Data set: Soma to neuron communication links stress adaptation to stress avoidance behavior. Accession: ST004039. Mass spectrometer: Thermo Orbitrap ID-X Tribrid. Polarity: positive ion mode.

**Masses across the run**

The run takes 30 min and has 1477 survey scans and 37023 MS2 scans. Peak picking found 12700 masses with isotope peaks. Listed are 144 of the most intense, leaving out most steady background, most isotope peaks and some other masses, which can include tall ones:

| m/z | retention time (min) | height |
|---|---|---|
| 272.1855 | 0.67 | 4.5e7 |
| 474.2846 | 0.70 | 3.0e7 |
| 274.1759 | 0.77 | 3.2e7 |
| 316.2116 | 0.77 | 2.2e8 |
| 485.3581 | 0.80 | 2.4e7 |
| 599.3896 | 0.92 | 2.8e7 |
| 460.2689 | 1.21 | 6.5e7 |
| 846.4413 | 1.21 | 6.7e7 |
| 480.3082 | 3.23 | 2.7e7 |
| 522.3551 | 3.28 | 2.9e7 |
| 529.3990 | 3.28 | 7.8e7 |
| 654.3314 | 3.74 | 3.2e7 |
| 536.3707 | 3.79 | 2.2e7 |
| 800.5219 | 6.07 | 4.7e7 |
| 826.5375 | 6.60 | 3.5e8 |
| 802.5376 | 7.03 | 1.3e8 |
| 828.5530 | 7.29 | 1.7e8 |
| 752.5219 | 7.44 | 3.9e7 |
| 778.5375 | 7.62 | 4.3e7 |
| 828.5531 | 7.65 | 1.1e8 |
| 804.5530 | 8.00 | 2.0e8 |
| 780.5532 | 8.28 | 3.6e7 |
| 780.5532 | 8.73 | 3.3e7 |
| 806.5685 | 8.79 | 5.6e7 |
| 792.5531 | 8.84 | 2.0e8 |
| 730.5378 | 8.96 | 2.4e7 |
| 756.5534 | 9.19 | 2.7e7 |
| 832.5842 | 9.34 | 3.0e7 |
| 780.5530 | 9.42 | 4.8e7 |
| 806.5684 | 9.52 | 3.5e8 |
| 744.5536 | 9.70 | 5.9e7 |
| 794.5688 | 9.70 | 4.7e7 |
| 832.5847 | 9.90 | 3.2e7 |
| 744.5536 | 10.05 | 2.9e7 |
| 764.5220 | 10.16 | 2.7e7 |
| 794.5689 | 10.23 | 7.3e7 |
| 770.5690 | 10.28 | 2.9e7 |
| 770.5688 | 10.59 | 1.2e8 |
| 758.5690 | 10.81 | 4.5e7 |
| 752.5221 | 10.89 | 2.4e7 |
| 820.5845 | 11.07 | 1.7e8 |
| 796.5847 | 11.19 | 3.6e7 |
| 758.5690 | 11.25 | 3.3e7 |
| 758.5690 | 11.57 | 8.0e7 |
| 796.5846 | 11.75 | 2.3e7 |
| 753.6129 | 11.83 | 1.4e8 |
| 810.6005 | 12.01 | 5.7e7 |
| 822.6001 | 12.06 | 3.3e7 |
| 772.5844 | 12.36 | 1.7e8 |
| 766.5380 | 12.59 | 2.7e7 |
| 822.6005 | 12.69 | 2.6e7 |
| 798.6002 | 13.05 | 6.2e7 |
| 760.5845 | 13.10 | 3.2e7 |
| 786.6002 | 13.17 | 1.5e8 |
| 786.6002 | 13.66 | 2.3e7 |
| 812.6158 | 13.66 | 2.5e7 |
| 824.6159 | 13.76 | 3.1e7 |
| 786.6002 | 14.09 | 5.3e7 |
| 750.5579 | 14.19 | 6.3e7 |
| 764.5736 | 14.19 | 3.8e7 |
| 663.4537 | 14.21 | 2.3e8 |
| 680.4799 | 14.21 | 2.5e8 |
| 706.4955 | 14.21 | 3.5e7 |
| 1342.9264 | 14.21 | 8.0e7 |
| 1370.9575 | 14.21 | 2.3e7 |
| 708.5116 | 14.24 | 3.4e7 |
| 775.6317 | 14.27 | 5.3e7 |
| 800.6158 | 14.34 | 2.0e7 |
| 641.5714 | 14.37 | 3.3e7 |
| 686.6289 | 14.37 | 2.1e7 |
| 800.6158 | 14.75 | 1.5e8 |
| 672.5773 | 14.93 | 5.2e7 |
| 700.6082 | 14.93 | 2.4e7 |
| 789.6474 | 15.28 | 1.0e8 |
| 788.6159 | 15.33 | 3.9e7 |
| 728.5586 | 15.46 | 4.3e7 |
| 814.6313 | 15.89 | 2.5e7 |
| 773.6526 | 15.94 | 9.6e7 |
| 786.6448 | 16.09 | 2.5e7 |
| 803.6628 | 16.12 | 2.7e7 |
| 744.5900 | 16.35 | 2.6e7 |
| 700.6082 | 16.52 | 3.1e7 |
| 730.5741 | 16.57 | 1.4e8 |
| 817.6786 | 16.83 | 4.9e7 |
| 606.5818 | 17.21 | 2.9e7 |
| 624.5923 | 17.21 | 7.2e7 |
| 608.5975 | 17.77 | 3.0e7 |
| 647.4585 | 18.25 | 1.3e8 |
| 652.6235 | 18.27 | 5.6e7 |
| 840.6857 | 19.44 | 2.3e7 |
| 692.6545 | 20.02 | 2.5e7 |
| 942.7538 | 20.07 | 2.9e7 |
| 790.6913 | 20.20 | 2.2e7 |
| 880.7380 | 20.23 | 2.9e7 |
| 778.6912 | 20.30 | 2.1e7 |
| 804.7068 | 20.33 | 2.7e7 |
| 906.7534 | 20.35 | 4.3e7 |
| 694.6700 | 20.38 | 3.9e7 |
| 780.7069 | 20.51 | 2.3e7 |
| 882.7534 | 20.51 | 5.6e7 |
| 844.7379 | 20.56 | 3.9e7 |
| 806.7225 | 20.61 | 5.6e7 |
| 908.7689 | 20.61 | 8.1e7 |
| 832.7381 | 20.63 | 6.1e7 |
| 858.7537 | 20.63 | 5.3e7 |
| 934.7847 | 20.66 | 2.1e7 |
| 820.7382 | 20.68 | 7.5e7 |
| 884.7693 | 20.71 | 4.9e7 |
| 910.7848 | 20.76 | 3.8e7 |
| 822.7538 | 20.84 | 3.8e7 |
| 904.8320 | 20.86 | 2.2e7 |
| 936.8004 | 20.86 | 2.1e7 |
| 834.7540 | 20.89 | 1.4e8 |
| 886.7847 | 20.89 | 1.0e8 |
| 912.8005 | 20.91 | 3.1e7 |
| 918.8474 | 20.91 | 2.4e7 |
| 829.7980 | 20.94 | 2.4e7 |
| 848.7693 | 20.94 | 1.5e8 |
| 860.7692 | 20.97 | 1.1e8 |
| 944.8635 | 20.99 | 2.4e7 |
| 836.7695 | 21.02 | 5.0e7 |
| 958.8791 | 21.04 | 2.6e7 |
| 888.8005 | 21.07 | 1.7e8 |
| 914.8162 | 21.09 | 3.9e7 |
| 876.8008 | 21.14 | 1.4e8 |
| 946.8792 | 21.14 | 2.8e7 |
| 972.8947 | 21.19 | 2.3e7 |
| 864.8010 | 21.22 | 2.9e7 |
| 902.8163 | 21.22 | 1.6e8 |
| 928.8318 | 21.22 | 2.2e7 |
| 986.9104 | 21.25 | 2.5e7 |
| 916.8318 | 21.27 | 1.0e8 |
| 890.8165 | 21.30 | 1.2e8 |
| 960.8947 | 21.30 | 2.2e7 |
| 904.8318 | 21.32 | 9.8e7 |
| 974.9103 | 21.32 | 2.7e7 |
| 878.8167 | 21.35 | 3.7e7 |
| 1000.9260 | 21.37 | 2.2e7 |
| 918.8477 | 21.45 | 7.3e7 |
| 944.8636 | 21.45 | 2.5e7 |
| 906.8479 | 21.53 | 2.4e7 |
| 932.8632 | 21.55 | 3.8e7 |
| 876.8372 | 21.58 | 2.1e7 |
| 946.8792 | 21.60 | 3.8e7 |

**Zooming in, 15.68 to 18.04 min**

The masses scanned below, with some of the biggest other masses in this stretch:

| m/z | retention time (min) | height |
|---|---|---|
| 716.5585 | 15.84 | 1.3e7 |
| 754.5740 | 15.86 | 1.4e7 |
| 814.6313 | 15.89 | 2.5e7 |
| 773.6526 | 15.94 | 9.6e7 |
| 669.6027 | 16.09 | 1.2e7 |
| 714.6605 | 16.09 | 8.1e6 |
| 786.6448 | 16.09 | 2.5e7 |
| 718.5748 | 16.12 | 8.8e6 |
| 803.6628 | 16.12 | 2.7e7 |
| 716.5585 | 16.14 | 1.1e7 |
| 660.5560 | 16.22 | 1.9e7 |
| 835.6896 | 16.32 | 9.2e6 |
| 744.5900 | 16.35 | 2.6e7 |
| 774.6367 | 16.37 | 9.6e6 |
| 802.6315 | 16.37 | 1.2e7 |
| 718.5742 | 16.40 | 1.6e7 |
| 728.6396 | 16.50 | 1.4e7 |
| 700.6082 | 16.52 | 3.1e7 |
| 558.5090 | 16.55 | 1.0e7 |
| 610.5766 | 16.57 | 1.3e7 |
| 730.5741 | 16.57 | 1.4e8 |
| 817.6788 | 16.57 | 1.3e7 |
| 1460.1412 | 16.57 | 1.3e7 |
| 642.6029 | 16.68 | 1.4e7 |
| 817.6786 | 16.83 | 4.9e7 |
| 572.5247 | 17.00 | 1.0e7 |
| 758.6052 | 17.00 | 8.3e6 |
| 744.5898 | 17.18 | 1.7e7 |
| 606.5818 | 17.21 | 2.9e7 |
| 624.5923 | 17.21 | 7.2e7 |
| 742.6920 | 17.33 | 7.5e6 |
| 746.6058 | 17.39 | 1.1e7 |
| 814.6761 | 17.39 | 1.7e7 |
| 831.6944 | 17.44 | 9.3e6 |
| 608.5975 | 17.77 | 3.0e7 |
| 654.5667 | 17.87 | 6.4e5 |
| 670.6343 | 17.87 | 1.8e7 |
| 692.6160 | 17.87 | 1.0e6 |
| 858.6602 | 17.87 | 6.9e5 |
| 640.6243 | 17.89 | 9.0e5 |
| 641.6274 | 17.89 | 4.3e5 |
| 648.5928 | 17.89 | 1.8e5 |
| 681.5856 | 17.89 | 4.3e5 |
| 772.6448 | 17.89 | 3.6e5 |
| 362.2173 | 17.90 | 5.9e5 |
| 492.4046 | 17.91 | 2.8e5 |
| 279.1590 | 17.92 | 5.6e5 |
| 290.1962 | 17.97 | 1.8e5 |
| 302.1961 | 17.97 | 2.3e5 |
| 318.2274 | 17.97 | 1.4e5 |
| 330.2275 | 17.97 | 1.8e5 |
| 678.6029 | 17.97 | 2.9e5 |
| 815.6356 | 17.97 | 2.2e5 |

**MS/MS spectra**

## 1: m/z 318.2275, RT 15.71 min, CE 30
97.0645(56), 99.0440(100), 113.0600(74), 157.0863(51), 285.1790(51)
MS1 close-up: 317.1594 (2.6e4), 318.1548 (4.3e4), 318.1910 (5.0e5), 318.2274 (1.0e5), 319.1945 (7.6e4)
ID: Best ion formula, uncertain: C16H32NO5+. This scan alone may not settle the call. Estimated probability 0.70. The spectrum may be mixed.

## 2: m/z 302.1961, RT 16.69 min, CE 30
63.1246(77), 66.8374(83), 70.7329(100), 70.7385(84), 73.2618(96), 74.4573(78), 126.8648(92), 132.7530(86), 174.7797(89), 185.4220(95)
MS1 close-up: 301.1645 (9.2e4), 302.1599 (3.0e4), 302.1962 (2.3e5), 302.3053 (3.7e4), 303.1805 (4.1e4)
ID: Best ion formula, uncertain: C15H28NO5+. This scan alone may not settle the call. Some main peaks are unassigned, so the spectrum may be mixed.

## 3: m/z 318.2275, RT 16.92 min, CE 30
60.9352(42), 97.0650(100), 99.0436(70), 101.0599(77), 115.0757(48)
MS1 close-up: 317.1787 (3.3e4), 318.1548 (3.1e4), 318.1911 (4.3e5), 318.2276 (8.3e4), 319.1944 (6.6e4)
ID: Fragments: 115.0757 C6H11O2+, 101.0599 C5H9O2+, 99.0436 C5H7O2+, 97.0650 C6H9O+. Best ion formula, uncertain: C16H32NO5+. Estimated probability 0.86. The spectrum may be mixed.

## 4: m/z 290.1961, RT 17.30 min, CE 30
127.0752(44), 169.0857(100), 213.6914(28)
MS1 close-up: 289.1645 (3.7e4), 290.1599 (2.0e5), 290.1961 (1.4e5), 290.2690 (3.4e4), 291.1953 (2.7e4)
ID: Best ion formula, uncertain: C14H28NO5+. This scan alone may not settle the call. Some main peaks are unassigned, so the spectrum may be mixed. The spectrum may be mixed.

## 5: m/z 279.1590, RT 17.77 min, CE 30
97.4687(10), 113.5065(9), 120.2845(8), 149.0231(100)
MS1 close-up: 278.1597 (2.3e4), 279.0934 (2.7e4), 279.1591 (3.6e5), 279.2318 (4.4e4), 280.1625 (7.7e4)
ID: Composition C16H23O4+; not identified further. This scan alone may not settle the call. Estimated probability 0.98.
Ranked candidates for C16H22O4 [M+H]+: Dibutyl phthalate, CCCCOC(=O)c1ccccc1C(=O)OCCCC, p=0.29; Diisobutyl phthalate, CC(C)COC(=O)c1ccccc1C(=O)OCC(C)C, p=0.10; Octyl hydrogen phthalate, CCCCCCCCOC(=O)c1ccccc1C(=O)O, p=0.06; 2-(2-methylheptoxycarbonyl)benzoic acid, CCCCCC(C)COC(=O)c1ccccc1C(=O)O, p=0.03; other, p=0.52

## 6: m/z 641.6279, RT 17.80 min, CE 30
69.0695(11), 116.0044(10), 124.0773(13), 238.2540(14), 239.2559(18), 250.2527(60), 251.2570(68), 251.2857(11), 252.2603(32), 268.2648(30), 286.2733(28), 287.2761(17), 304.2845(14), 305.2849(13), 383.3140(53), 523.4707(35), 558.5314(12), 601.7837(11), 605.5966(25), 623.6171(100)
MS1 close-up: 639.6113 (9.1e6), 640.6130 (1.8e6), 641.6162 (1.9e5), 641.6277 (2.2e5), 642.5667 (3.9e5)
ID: Losses from the precursor: H2O to 623.6171. Best ion formula, uncertain: C40H82NO4+. The selected precursor is its M+1 isotope peak.

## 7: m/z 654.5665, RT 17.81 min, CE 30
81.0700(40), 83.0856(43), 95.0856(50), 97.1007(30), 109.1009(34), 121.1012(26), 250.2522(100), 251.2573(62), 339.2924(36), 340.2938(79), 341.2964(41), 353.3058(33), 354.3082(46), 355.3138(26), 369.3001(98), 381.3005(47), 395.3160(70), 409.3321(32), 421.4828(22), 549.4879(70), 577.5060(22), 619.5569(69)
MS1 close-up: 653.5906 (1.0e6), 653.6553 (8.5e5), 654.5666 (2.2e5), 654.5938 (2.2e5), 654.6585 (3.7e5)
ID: Fragments: 549.4879 C35H65O4+, 369.3001 C22H41O4+, 250.2522 C17H32N+. Best ion formula, uncertain: C39H76NO6+. The spectrum may be mixed.

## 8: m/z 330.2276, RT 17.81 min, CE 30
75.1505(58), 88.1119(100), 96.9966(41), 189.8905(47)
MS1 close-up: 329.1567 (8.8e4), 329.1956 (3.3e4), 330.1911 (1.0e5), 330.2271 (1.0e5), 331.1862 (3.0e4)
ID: Best ion formula, uncertain: C17H32NO5+. This scan alone may not settle the call. Some main peaks are unassigned, so the spectrum may be mixed. The spectrum may be mixed.

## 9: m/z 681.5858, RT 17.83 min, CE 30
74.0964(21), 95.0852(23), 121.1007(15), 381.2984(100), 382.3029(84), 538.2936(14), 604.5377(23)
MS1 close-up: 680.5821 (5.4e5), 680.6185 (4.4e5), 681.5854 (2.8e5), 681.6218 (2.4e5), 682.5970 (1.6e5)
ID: Composition C41H78NO6+; not identified further. The selected precursor is its M+1 isotope peak. Estimated probability 0.95. The spectrum may be mixed.

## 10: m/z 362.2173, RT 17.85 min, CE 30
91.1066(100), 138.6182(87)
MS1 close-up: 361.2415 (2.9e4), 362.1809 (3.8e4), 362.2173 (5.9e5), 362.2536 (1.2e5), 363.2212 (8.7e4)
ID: Best ion formula, uncertain: C17H32NO7+. This scan alone may not settle the call. Some main peaks are unassigned, so the spectrum may be mixed.

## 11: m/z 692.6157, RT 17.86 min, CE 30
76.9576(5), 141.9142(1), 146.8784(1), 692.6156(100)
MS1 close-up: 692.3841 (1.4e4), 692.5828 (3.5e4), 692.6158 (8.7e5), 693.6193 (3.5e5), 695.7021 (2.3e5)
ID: Composition C41H83NNaO5+; not identified further. This ion alone may not settle the call.

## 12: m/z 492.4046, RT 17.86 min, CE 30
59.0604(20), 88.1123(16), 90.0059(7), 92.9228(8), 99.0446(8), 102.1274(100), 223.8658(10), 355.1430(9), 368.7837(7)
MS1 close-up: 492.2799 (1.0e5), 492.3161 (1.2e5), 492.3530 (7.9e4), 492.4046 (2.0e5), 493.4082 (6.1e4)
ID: Fragments: 102.1274 C6H16N+, 99.0446 C5H7O2+, 88.1123 C5H14N+. Best ion formula, uncertain: C30H54NO4+. Estimated probability 0.65. The spectrum may be mixed.

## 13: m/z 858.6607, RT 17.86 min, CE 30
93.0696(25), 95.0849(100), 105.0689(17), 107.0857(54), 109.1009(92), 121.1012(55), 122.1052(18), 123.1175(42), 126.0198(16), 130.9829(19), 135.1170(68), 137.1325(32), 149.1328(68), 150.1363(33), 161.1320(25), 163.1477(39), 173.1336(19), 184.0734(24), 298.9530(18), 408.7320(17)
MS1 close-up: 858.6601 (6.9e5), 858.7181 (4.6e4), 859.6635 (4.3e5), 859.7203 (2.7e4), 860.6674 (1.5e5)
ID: Assigned ions: 149.1328 C11H17+, 135.1170 C10H15+, 109.1009 C8H13+, 95.0849 C7H11+. C55H88NO6+; most likely C55H84O6 as [M+NH4]+. No structure assigned. Estimated probability 0.85.

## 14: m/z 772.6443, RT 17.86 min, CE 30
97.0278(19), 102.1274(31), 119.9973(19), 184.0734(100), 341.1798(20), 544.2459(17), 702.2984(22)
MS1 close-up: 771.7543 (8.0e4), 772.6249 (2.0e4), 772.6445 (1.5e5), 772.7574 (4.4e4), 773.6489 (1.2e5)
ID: Small ions: 102.1274 C6H16N+, 97.0278 C5H5O2+.

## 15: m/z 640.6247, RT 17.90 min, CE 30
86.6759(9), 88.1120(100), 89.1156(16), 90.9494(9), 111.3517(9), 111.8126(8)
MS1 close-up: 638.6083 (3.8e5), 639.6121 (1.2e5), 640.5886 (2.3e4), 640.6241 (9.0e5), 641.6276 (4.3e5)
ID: Best ion formula, uncertain: C40H82NO4+. This scan alone may not settle the call. Estimated probability 0.70.

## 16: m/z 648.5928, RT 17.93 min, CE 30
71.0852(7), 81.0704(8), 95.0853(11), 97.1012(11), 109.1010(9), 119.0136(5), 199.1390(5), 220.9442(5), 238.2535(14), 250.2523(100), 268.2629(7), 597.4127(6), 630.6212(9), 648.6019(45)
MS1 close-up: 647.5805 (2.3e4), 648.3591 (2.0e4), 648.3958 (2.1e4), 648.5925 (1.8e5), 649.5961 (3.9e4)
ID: Assigned product ions: 250.2523 C17H32N+, 95.0853 C7H11+. Likely the lipid Cer 41:3;O3 (C41H77NO4, [M+H]+). Estimated probability 0.74.

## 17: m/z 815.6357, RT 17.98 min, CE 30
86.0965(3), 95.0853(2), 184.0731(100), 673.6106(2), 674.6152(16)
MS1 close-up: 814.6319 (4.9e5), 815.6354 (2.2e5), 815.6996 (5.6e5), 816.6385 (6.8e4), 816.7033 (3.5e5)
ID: Composition C46H89NO8P+; not identified further. Estimated probability 0.95. Likely class: Glycerophospholipids. The selected precursor is its M+1 isotope peak. The spectrum may be mixed.

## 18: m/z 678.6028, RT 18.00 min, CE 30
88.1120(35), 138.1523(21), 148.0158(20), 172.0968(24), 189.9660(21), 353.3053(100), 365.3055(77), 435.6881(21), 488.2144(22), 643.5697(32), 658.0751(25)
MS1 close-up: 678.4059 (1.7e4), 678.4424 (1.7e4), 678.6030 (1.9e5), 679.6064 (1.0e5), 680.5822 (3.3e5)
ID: Assigned product ions: 353.3053 C22H41O3+, 172.0968 C8H14NO3+. Best ion formula, uncertain: C42H80NO5+.

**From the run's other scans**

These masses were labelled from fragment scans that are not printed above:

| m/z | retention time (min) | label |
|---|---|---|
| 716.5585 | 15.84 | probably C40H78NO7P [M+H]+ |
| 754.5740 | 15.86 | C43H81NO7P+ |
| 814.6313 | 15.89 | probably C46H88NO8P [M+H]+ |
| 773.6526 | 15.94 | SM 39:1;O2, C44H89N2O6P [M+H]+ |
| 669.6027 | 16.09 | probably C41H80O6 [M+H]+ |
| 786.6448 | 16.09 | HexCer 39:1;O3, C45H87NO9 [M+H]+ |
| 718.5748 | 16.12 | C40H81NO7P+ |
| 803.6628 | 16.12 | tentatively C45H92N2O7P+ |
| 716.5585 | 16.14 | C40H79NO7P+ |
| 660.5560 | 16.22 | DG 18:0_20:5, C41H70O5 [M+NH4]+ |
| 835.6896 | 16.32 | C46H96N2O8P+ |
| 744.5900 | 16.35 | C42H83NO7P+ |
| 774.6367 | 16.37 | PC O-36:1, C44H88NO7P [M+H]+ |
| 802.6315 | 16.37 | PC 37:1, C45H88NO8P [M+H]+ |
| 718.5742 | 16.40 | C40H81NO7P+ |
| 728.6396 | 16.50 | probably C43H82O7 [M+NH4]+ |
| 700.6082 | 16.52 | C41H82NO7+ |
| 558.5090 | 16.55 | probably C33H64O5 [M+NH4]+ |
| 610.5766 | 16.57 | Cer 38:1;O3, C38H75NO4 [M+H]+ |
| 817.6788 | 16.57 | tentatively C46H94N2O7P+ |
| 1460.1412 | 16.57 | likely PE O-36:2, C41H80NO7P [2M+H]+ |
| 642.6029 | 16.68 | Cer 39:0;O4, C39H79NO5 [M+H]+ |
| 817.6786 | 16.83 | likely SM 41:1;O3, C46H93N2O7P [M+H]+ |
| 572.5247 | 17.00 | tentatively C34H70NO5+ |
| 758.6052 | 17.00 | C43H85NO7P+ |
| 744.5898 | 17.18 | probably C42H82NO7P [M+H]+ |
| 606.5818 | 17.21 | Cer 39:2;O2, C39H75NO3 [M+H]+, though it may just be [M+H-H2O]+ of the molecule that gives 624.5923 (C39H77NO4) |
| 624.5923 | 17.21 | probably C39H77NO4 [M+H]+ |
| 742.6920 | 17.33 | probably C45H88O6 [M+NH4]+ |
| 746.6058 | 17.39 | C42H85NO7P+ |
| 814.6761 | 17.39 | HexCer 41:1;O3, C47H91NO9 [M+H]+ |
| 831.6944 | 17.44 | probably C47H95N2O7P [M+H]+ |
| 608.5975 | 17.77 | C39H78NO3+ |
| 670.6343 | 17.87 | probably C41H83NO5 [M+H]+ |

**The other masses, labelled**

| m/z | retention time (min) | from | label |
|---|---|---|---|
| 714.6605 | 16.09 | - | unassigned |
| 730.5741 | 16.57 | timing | probably [M+H]+ of the molecule that gives 1460.1412 (likely PE O-36:2) |
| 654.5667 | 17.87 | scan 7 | tentatively C39H76NO6+ (the spectrum may be mixed) |
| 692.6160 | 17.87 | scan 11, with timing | probably [M+Na]+ of the molecule that gives 670.6343 (C41H83NO5) |
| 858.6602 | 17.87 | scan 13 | probably C55H84O6 [M+NH4]+ |
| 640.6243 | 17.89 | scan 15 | tentatively C40H82NO4+ |
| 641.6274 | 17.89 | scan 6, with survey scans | probably an isotope peak of 640.6243 |
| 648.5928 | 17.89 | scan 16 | likely Cer 41:3;O3, C41H77NO4 [M+H]+ |
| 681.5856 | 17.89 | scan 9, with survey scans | probably an isotope peak of 680.5821 |
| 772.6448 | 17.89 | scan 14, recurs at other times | unassigned (perhaps background, or a peak's tail) |
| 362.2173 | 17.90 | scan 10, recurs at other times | tentatively C17H32NO7+ (the spectrum may be mixed) (perhaps background, or a peak's tail) |
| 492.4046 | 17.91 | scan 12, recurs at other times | tentatively C30H54NO4+ (the spectrum may be mixed) (perhaps background, or a peak's tail) |
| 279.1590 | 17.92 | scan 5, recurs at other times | probably C16H23O4+ (perhaps background, or a peak's tail) |
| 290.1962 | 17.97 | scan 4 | tentatively C14H28NO5+ (the spectrum may be mixed) |
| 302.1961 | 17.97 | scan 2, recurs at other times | tentatively C15H28NO5+ (the spectrum may be mixed) (perhaps background, or a peak's tail) |
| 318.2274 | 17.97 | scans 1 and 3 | tentatively C16H32NO5+ (the spectrum may be mixed) |
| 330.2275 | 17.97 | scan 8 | tentatively C17H32NO5+ (the spectrum may be mixed) |
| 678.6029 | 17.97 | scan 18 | tentatively C42H80NO5+ |
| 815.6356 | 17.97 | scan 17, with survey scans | probably an isotope peak of 814.6320 |

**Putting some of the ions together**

- At 16.57 min, 2 masses probably come from one molecule, likely PE O-36:2 (C41H80NO7P): 1460.1412 [2M+H]+ and 730.5741 [M+H]+.
- At 17.87 min, 2 masses probably come from one molecule, C41H83NO5: 670.6343 [M+H]+ and 692.6160 [M+Na]+.